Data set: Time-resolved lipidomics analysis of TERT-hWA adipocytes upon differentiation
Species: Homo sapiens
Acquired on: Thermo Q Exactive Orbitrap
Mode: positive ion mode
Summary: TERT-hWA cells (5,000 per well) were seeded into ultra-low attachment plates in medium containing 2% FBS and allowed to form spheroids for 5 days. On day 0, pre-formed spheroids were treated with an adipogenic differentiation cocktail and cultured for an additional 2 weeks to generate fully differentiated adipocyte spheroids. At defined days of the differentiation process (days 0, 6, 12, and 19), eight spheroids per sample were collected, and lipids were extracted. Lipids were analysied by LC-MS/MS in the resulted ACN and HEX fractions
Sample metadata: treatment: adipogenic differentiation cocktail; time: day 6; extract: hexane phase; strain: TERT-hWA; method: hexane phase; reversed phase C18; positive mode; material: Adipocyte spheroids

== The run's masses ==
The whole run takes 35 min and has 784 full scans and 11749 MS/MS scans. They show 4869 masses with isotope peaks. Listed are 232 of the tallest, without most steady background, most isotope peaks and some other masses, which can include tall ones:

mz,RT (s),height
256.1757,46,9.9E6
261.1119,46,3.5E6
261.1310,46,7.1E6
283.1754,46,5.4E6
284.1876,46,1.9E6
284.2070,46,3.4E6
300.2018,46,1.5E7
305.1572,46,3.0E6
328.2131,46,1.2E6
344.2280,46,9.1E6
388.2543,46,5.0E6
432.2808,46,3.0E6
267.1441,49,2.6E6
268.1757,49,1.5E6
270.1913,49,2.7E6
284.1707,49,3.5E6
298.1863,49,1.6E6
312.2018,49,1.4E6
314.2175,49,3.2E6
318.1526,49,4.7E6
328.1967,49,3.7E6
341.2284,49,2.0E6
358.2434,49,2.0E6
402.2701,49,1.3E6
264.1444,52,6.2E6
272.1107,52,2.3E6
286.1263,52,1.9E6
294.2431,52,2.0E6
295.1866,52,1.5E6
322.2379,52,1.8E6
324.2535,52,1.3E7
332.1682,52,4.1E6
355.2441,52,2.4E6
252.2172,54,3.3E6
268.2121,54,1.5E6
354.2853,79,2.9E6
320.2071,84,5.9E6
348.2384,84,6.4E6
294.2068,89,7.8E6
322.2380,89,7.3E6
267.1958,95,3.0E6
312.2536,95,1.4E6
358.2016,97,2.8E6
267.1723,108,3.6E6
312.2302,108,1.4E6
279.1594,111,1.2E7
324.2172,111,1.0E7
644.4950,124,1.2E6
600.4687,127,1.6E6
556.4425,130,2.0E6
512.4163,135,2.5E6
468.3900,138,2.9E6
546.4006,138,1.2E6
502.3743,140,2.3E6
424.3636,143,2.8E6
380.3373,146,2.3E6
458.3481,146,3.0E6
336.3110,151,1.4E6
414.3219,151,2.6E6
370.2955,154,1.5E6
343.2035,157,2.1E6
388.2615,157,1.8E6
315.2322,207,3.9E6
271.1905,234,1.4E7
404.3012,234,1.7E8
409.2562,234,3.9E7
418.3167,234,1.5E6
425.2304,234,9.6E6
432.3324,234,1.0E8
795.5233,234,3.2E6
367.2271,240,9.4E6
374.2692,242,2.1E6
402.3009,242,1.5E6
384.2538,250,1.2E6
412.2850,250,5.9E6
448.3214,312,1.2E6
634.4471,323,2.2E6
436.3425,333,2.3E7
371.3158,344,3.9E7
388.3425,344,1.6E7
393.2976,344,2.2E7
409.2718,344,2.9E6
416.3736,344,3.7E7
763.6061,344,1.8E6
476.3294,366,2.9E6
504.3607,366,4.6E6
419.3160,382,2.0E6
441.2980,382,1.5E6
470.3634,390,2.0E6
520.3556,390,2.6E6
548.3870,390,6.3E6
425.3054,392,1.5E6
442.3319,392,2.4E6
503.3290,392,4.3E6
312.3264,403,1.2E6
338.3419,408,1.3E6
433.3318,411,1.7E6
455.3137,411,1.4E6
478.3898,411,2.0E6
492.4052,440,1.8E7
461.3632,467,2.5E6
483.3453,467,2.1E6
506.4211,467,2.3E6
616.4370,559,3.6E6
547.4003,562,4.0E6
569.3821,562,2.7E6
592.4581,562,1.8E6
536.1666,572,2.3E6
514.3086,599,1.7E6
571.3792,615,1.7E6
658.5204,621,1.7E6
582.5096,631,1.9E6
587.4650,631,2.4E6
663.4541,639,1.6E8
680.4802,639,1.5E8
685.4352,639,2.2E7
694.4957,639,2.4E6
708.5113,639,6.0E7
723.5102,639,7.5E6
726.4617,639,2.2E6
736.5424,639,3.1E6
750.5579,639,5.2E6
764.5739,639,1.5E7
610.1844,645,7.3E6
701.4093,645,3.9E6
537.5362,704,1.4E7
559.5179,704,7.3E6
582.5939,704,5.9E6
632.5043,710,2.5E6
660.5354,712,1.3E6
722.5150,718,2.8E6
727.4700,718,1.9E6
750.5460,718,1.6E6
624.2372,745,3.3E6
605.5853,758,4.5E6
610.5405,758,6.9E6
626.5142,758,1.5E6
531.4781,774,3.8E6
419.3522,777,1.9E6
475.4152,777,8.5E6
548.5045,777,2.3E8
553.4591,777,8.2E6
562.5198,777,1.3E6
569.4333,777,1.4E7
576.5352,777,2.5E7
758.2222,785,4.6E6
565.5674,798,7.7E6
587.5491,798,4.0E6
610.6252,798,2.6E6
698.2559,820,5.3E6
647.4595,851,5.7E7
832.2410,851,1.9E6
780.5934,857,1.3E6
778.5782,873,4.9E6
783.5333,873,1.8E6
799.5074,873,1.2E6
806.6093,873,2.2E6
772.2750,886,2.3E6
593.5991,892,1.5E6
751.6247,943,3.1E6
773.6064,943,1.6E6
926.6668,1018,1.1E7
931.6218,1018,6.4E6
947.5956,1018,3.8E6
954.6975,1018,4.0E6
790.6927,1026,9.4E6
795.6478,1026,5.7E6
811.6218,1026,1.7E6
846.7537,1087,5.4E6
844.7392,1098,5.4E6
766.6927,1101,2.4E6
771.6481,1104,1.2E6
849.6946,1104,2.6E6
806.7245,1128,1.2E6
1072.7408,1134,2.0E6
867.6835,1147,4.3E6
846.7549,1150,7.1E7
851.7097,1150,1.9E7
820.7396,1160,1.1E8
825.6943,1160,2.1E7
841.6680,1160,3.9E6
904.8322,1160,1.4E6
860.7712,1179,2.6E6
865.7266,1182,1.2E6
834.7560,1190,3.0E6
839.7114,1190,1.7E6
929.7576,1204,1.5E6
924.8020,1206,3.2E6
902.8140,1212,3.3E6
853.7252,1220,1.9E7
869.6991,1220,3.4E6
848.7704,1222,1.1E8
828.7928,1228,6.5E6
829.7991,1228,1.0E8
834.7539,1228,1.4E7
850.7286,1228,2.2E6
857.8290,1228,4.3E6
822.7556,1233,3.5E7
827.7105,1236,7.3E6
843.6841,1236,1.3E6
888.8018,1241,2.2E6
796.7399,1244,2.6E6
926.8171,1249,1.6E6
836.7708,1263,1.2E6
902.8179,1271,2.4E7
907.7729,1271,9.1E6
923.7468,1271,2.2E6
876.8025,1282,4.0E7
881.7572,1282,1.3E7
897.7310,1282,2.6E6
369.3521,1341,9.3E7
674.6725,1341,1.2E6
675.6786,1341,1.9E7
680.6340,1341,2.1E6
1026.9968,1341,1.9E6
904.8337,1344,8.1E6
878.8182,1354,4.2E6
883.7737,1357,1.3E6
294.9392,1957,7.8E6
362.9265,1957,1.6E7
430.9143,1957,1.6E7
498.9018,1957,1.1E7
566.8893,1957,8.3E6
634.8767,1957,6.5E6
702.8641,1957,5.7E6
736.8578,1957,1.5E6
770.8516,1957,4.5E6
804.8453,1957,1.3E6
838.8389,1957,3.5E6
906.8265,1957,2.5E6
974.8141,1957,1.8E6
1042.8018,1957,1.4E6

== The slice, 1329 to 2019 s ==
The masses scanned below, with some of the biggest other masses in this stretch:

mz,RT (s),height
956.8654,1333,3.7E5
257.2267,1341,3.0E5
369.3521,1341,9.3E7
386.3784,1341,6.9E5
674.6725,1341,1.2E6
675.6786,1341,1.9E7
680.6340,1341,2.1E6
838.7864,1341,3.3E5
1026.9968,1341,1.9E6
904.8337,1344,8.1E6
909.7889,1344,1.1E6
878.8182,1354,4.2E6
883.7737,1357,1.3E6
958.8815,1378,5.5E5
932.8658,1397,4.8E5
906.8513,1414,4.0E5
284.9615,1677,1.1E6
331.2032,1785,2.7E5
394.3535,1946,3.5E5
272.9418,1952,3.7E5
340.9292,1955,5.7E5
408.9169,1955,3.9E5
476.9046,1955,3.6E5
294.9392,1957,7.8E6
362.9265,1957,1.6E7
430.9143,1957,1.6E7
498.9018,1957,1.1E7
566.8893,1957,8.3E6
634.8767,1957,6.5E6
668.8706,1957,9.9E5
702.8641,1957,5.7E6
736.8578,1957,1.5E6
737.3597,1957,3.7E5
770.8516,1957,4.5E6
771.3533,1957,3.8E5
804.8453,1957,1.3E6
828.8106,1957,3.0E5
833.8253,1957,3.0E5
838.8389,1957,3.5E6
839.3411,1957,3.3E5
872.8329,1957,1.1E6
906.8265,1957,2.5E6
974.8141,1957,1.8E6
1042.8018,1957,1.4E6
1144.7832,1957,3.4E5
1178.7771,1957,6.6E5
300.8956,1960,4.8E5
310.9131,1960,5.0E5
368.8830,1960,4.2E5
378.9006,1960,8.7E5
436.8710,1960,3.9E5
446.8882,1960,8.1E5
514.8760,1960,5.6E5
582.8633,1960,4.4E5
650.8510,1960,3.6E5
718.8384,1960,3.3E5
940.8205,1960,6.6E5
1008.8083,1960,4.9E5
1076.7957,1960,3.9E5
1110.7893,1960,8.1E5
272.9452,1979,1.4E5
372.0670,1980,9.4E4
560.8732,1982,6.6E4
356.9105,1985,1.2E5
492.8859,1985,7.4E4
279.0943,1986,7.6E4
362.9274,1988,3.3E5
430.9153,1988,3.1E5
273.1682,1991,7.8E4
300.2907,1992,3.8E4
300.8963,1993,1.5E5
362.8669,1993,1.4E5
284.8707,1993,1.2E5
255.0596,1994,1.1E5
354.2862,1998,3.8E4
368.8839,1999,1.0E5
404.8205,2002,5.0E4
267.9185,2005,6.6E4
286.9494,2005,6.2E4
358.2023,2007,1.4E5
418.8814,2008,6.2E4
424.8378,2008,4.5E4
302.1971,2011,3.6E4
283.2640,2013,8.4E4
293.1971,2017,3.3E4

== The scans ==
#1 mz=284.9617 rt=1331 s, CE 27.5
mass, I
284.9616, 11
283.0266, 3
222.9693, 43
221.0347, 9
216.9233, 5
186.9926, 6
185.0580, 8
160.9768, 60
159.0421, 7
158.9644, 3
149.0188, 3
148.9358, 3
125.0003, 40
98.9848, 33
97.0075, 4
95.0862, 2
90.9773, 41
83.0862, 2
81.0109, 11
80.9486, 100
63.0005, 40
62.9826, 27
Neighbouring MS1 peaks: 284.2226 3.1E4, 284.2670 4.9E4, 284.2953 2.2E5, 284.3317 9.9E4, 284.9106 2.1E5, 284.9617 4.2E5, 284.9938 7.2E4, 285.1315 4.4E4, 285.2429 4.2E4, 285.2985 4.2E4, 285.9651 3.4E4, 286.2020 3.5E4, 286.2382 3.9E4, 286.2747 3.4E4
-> Tris(2-chloroethyl) phosphate, O=P(OCCCl)(OCCCl)OCCCl; C6H12Cl3O4P, [M+H]+. No standard was run. The spectrum may be mixed.

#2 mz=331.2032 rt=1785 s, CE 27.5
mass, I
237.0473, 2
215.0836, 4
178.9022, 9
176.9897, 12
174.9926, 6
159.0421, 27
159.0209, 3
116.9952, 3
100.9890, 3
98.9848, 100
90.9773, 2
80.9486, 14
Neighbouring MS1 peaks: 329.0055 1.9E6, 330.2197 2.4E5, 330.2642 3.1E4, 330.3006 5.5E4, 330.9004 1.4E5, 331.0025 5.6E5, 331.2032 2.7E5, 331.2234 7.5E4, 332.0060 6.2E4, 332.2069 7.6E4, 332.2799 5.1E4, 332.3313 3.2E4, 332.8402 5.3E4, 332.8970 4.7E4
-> Formula candidates: C17H32O4P+ 0.12. The spectrum may be mixed.

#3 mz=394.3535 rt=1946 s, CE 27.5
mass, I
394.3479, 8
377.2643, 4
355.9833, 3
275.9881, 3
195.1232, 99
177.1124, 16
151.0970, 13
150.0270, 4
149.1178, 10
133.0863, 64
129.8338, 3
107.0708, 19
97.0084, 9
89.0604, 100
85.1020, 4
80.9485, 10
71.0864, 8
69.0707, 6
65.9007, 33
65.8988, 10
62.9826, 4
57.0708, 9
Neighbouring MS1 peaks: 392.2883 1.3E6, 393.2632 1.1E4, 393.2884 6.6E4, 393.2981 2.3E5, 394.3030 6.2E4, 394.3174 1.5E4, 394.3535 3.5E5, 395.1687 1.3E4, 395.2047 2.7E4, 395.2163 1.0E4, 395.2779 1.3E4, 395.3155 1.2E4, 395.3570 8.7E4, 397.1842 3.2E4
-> Tentatively 2-[2-[2-(2-tridecoxyethoxy)ethoxy]ethoxy]ethanol, CCCCCCCCCCCCCOCCOCCOCCOCCO or a related isomer (C21H44O5, [M+NH4]+).
Peak assignments: 195.1232 = C8H19O5+ | 151.0970 = C6H15O4+ | 149.1178 = C7H17O3+ | 107.0708 = C4H11O3+ | 71.0864 = C5H11+ | 69.0707 = C5H9+ | 57.0708 = C4H9+
Chance of each structure for C21H44O5 [M+NH4]+: 2-[2-[2-(2-tridecoxyethoxy)ethoxy]ethoxy]ethanol, CCCCCCCCCCCCCOCCOCCOCCOCCO (26%) | CCCCCCCCCCCC(C)OCCOCCOCCOCCO (in silico) (4%) | other (70%)

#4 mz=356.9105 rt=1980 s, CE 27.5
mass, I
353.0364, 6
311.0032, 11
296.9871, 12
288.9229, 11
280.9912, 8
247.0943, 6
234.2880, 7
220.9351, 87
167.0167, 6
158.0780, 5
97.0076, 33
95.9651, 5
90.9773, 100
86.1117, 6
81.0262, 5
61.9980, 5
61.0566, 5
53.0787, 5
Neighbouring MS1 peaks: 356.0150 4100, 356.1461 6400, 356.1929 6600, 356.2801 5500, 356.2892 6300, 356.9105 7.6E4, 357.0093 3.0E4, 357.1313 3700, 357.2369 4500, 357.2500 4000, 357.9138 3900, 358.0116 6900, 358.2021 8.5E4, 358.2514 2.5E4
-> Likely inorganic or metal-containing ion. This scan alone may not settle the call.

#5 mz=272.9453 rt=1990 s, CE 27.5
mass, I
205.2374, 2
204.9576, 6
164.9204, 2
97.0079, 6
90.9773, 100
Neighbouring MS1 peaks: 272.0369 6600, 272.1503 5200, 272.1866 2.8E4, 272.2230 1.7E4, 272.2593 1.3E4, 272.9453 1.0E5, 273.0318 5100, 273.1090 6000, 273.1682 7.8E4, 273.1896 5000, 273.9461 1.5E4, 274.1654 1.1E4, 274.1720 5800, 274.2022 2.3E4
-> Likely inorganic or metal-containing ion. The spectrum may be mixed.

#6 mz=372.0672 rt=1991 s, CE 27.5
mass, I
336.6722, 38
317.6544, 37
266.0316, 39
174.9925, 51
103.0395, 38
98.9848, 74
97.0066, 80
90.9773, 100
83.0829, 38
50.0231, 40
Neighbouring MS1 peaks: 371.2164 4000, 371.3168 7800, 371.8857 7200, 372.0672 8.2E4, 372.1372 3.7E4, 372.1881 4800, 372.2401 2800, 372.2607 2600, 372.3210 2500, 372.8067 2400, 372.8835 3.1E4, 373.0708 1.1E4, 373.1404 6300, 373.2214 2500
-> Likely inorganic or metal-containing ion. This scan alone may not settle the call.

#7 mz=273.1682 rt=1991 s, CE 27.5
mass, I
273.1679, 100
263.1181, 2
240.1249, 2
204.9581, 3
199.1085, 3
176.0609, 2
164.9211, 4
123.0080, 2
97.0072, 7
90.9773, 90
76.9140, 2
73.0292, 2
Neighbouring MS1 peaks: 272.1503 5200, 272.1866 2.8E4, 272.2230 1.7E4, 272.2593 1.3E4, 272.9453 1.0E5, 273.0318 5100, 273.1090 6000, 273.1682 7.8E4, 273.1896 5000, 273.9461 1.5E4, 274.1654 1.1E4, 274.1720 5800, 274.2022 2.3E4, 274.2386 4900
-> Likely inorganic or metal-containing ion. This scan alone may not settle the call. The spectrum may be mixed.

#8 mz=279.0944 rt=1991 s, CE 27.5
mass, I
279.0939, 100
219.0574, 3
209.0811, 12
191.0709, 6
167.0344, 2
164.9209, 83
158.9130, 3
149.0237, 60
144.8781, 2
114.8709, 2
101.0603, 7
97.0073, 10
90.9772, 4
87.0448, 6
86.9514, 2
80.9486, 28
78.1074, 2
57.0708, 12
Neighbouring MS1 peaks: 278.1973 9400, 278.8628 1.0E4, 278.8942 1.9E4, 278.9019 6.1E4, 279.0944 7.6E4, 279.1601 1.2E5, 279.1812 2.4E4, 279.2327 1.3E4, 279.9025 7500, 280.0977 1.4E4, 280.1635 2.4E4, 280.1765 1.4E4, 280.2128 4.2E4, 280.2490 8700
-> Ion formula probably C18H16OP+. Some main peaks are unassigned, so the spectrum may be mixed. The spectrum may be mixed.

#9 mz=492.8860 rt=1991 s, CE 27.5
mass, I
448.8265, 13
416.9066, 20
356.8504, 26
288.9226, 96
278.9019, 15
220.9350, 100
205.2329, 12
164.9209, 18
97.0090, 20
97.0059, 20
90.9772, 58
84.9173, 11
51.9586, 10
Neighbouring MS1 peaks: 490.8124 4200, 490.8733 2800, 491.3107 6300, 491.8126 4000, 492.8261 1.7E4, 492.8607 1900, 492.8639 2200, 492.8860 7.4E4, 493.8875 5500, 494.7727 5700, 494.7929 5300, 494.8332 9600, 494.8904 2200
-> Likely inorganic or metal-containing ion.

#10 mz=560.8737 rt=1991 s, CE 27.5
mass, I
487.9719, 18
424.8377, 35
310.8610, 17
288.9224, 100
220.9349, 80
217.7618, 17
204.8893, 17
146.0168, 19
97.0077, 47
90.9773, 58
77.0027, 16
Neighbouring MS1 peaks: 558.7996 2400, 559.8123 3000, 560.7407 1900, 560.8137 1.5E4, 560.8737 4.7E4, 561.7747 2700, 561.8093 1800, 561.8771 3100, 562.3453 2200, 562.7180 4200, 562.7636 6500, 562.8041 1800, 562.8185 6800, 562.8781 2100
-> Likely inorganic or metal-containing ion.

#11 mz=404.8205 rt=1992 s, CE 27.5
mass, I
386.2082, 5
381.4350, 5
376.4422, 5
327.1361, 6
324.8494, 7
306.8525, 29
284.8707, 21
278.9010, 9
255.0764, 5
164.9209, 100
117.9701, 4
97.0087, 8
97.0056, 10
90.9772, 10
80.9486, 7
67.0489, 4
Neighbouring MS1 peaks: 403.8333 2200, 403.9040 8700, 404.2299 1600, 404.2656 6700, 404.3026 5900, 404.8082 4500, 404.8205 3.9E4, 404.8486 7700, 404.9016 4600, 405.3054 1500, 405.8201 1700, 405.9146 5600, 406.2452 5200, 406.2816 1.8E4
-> Likely inorganic or metal-containing ion.

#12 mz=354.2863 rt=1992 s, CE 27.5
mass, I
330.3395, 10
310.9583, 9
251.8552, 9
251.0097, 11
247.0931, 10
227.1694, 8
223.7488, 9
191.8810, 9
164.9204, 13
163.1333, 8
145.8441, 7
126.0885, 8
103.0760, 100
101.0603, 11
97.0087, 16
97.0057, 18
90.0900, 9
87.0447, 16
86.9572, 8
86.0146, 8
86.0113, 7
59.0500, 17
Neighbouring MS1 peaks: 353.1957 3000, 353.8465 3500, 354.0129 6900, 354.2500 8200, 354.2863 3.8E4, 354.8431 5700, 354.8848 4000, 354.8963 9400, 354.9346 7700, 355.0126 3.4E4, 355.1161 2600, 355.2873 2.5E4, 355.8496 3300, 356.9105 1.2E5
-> Small ions: 163.1333 C8H19O3+, 103.0760 C5H11O2+, 101.0603 C5H9O2+, 87.0447 C4H7O2+.

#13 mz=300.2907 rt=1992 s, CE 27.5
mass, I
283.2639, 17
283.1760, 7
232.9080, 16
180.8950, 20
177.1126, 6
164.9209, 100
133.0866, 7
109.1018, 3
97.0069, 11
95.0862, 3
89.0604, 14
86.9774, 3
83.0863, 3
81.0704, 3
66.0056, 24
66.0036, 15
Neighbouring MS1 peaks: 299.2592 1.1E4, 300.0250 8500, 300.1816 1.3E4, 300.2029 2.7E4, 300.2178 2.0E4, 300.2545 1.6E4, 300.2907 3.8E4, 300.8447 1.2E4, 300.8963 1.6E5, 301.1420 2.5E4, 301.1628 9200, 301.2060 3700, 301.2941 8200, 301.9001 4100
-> Ion formula probably C18H38NO2+. Some main peaks are unassigned, so the spectrum may be mixed. The spectrum may be mixed.

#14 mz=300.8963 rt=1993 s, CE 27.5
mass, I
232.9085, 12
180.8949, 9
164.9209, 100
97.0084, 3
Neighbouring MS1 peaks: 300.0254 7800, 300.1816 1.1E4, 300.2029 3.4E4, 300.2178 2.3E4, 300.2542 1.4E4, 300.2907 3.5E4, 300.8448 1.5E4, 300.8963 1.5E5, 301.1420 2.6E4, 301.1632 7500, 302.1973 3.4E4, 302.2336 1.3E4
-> Likely inorganic or metal-containing ion.

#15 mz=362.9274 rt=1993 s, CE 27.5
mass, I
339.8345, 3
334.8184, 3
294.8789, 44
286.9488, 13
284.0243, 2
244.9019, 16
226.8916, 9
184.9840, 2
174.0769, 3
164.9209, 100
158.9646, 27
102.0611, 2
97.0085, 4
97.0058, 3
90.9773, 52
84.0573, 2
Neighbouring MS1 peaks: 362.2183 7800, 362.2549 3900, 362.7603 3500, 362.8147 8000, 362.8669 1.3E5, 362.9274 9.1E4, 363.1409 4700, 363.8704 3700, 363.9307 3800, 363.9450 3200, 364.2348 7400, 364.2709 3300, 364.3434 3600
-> Likely salt cluster ion. The spectrum may be mixed.

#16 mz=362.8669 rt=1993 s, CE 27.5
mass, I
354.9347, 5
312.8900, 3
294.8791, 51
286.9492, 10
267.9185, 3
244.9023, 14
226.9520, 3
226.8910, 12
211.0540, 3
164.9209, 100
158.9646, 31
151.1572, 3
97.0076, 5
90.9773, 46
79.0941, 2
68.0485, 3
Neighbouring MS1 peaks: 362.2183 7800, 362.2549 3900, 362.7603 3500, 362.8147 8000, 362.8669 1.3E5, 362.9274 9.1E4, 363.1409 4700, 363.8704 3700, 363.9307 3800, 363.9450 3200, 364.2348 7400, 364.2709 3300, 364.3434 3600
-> Likely inorganic or metal-containing ion.

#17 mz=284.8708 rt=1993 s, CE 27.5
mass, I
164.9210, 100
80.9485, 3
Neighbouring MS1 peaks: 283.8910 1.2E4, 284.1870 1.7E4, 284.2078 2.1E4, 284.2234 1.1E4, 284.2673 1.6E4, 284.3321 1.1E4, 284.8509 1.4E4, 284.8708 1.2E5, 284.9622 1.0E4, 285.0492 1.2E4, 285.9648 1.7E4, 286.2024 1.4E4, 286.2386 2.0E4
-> Likely inorganic or metal-containing ion.

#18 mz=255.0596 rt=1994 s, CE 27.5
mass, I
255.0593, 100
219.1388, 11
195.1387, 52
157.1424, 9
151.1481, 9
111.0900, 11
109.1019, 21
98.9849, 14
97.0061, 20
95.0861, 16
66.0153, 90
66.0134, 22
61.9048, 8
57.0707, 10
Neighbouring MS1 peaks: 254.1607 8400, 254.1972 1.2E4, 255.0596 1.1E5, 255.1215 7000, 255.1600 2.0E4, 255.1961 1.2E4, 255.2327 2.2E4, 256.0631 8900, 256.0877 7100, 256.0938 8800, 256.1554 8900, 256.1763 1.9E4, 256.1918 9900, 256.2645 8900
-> Not annotated.

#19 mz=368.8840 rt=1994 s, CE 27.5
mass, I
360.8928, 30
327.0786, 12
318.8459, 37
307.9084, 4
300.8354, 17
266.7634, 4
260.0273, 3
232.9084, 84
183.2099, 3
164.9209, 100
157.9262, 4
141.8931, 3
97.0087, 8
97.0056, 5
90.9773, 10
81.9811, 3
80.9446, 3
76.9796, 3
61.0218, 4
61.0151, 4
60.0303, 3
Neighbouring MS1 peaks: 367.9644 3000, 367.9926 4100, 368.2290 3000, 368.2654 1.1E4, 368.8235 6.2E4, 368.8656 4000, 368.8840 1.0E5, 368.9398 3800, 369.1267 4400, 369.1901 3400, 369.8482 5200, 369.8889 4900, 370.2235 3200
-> Likely inorganic or metal-containing ion.

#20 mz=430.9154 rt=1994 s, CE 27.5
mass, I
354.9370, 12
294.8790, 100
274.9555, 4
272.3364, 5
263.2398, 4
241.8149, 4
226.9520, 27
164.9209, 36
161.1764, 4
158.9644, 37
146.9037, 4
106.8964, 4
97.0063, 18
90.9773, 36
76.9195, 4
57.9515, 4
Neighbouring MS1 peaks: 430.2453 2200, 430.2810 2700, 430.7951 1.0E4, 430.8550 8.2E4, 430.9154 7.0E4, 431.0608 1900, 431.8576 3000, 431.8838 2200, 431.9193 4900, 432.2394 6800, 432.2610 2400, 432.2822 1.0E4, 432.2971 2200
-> Likely salt cluster ion. The spectrum may be mixed.

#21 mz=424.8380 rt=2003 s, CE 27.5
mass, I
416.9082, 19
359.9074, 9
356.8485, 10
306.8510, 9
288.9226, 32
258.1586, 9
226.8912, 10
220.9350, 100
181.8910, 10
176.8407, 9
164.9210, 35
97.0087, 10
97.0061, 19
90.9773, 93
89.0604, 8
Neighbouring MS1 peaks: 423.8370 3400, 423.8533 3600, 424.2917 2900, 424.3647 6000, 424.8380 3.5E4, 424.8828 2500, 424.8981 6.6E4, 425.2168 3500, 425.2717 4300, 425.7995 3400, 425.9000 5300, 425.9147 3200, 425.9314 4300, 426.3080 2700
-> Likely inorganic or metal-containing ion. The spectrum may be mixed.

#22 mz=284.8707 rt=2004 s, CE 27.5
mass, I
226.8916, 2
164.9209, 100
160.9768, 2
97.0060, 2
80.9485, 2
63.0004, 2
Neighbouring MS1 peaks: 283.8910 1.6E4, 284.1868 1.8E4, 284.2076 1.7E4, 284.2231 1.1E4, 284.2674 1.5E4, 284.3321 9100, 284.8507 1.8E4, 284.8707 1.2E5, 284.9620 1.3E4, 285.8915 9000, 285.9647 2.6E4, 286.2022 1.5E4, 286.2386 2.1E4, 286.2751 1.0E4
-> Likely inorganic or metal-containing ion.

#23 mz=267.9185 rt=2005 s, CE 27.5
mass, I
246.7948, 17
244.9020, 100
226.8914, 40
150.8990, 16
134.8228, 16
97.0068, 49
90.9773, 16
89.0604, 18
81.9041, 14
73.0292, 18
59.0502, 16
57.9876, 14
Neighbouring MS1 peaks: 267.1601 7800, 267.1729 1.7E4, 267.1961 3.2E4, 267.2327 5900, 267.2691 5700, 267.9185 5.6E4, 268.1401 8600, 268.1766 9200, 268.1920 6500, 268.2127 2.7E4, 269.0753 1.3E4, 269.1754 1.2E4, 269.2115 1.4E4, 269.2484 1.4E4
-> Likely inorganic or metal-containing ion. This scan alone may not settle the call. The spectrum may be mixed.

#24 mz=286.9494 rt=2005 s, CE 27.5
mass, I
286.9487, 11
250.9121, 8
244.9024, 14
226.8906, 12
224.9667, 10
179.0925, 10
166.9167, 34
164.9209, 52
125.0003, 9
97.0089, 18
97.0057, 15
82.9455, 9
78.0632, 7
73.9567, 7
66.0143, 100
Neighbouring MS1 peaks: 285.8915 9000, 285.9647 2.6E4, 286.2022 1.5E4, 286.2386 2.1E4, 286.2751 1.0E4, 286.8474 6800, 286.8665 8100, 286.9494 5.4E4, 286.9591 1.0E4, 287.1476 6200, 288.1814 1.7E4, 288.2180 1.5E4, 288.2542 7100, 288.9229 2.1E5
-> Likely inorganic or metal-containing ion. This scan alone may not settle the call. The spectrum may be mixed.

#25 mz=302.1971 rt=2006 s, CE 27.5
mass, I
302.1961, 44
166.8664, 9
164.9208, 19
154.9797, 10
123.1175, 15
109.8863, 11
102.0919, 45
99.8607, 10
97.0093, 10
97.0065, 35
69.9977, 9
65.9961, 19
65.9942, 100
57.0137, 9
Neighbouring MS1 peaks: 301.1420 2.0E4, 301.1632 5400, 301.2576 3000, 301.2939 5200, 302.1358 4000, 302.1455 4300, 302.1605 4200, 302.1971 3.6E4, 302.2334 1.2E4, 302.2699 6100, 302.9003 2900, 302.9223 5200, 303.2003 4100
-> Small ions: 123.1175 C9H15+, 102.0919 C5H12NO+. The spectrum may be mixed.

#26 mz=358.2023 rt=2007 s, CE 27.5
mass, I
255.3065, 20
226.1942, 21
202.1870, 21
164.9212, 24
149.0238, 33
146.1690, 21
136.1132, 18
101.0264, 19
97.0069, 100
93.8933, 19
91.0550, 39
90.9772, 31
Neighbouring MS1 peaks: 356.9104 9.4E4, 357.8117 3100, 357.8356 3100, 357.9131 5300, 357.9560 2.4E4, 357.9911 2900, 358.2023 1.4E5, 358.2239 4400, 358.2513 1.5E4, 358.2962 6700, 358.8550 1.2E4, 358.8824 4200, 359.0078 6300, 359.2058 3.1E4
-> Ion formula probably C21H28NO4+. This scan alone may not settle the call. Some main peaks are unassigned, so the spectrum may be mixed.

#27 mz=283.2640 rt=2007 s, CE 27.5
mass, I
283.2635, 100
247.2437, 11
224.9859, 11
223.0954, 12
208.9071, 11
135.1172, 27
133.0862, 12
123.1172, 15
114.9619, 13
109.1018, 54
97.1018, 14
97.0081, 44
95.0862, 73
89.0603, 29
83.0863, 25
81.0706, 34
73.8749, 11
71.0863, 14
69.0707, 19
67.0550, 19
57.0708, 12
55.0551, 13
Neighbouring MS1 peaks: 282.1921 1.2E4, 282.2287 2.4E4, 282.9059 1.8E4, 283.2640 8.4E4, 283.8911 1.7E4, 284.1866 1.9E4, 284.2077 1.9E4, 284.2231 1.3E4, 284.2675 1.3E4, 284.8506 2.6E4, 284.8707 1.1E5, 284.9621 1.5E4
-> Ion C18H35O2+, likely [M+H]+ of C18H34O2; structure open.
Peak assignments: 283.2635 = C18H35O2+ (precursor) | 247.2437 = C18H31+ (loss of 2 H2O) | 135.1172 = C10H15+ | 123.1172 = C9H15+ | 109.1018 = C8H13+ | 97.1018 = C7H13+ | 95.0862 = C7H11+ | 83.0863 = C6H11+ | 81.0706 = C6H9+ | 71.0863 = C5H11+ | 69.0707 = C5H9+ | 67.0550 = C5H7+ | 57.0708 = C4H9+ | 55.0551 = C4H7+

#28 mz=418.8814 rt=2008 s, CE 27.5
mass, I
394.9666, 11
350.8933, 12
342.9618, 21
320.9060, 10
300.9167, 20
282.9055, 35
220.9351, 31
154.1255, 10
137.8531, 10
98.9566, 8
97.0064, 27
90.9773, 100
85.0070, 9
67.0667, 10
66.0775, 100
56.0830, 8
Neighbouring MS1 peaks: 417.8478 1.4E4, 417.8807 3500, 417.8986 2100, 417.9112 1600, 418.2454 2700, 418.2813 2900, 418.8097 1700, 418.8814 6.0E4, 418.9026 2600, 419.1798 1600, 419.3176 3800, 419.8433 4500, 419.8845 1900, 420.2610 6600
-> Likely inorganic or metal-containing ion.

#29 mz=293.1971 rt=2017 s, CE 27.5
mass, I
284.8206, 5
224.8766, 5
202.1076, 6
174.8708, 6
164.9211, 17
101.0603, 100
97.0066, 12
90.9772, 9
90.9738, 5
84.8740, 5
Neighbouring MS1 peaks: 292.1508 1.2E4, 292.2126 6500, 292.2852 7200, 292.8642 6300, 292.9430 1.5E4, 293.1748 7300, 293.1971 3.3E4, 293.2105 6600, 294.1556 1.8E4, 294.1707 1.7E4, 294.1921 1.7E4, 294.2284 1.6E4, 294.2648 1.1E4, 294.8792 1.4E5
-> Formula candidates: C14H29O6+ 0.08. Small ions: 101.0603 C5H9O2+. The spectrum may be mixed.

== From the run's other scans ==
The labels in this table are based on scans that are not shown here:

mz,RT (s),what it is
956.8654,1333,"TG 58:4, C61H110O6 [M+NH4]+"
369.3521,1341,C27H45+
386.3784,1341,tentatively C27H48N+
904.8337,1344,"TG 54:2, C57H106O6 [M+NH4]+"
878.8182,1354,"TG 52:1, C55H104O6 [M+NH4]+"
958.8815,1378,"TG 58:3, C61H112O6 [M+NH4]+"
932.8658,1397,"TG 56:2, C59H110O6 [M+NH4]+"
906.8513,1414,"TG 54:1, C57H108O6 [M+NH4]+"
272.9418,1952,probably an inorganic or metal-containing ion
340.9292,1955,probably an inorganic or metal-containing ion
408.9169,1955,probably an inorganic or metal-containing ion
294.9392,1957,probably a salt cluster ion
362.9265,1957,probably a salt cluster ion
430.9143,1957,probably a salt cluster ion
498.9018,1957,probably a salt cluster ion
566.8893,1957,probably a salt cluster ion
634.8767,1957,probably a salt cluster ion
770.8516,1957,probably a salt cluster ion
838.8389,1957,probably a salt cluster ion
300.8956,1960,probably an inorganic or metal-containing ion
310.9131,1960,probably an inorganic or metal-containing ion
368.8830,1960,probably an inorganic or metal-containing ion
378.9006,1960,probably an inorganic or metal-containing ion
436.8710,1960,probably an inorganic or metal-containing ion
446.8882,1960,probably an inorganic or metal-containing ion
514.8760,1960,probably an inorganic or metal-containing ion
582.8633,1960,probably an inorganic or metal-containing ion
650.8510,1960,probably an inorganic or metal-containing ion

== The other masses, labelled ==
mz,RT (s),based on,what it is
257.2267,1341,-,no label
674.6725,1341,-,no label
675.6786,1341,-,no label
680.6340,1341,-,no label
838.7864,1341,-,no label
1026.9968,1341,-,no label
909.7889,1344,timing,probably [M+Na]+ of the molecule that gives 904.8337 (TG 54:2)
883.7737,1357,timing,probably [M+Na]+ of the molecule that gives 878.8182 (TG 52:1)
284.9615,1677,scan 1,"likely Tris(2-chloroethyl) phosphate, C6H12Cl3O4P [M+H]+ (the spectrum may be mixed), usually a lab contaminant"
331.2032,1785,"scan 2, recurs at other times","no label (perhaps background, or a peak's tail)"
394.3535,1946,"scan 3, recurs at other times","tentatively 2-[2-[2-(2-tridecoxyethoxy)ethoxy]ethoxy]ethanol or an isomer, C21H44O5 [M+NH4]+, usually a lab contaminant (perhaps background, or a peak's tail)"
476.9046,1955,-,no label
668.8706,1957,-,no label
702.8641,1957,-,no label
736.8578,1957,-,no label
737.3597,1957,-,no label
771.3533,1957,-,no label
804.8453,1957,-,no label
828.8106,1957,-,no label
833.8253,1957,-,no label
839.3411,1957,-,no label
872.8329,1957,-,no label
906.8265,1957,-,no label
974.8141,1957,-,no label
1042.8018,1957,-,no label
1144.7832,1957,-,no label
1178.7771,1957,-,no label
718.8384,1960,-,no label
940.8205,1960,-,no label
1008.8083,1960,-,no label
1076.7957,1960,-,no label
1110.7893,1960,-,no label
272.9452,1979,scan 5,probably an inorganic or metal-containing ion
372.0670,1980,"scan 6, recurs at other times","probably an inorganic or metal-containing ion (perhaps background, or a peak's tail)"
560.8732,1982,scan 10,probably an inorganic or metal-containing ion
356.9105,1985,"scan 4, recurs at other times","probably an inorganic or metal-containing ion (perhaps background, or a peak's tail)"
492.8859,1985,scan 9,probably an inorganic or metal-containing ion
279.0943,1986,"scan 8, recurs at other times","tentatively C18H16OP+ (the spectrum may be mixed) (perhaps background, or a peak's tail)"
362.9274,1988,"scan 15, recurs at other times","probably a salt cluster ion (perhaps background, or a peak's tail)"
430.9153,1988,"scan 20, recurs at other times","probably a salt cluster ion (perhaps background, or a peak's tail)"
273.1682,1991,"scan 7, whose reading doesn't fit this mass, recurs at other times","no label (perhaps background, or a peak's tail)"
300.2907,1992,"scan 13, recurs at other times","tentatively C18H38NO2+ (the spectrum may be mixed) (perhaps background, or a peak's tail)"
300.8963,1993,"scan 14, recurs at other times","probably an inorganic or metal-containing ion (perhaps background, or a peak's tail)"
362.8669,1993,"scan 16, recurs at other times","probably an inorganic or metal-containing ion (perhaps background, or a peak's tail)"
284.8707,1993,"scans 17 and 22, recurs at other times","probably an inorganic or metal-containing ion (perhaps background, or a peak's tail)"
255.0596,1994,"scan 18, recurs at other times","no label (perhaps background, or a peak's tail)"
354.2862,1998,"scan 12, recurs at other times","no label (perhaps background, or a peak's tail)"
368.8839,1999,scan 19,probably an inorganic or metal-containing ion
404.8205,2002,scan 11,probably an inorganic or metal-containing ion
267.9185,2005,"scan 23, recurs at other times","probably an inorganic or metal-containing ion (perhaps background, or a peak's tail)"
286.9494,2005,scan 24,probably an inorganic or metal-containing ion
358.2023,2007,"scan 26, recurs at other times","tentatively C21H28NO4+ (the spectrum may be mixed) (perhaps background, or a peak's tail)"
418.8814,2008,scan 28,probably an inorganic or metal-containing ion
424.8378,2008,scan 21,probably an inorganic or metal-containing ion
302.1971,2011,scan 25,no label
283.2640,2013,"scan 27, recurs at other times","probably C18H34O2 [M+H]+ (perhaps background, or a peak's tail)"
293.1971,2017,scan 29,no label

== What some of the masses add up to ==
- At 1344 s, 2 masses probably come from one molecule, TG 54:2 (C57H106O6): 904.8337 [M+NH4]+ and 909.7889 [M+Na]+.
- At 1354 s, 2 masses probably come from one molecule, TG 52:1 (C55H104O6): 878.8182 [M+NH4]+ and 883.7737 [M+Na]+.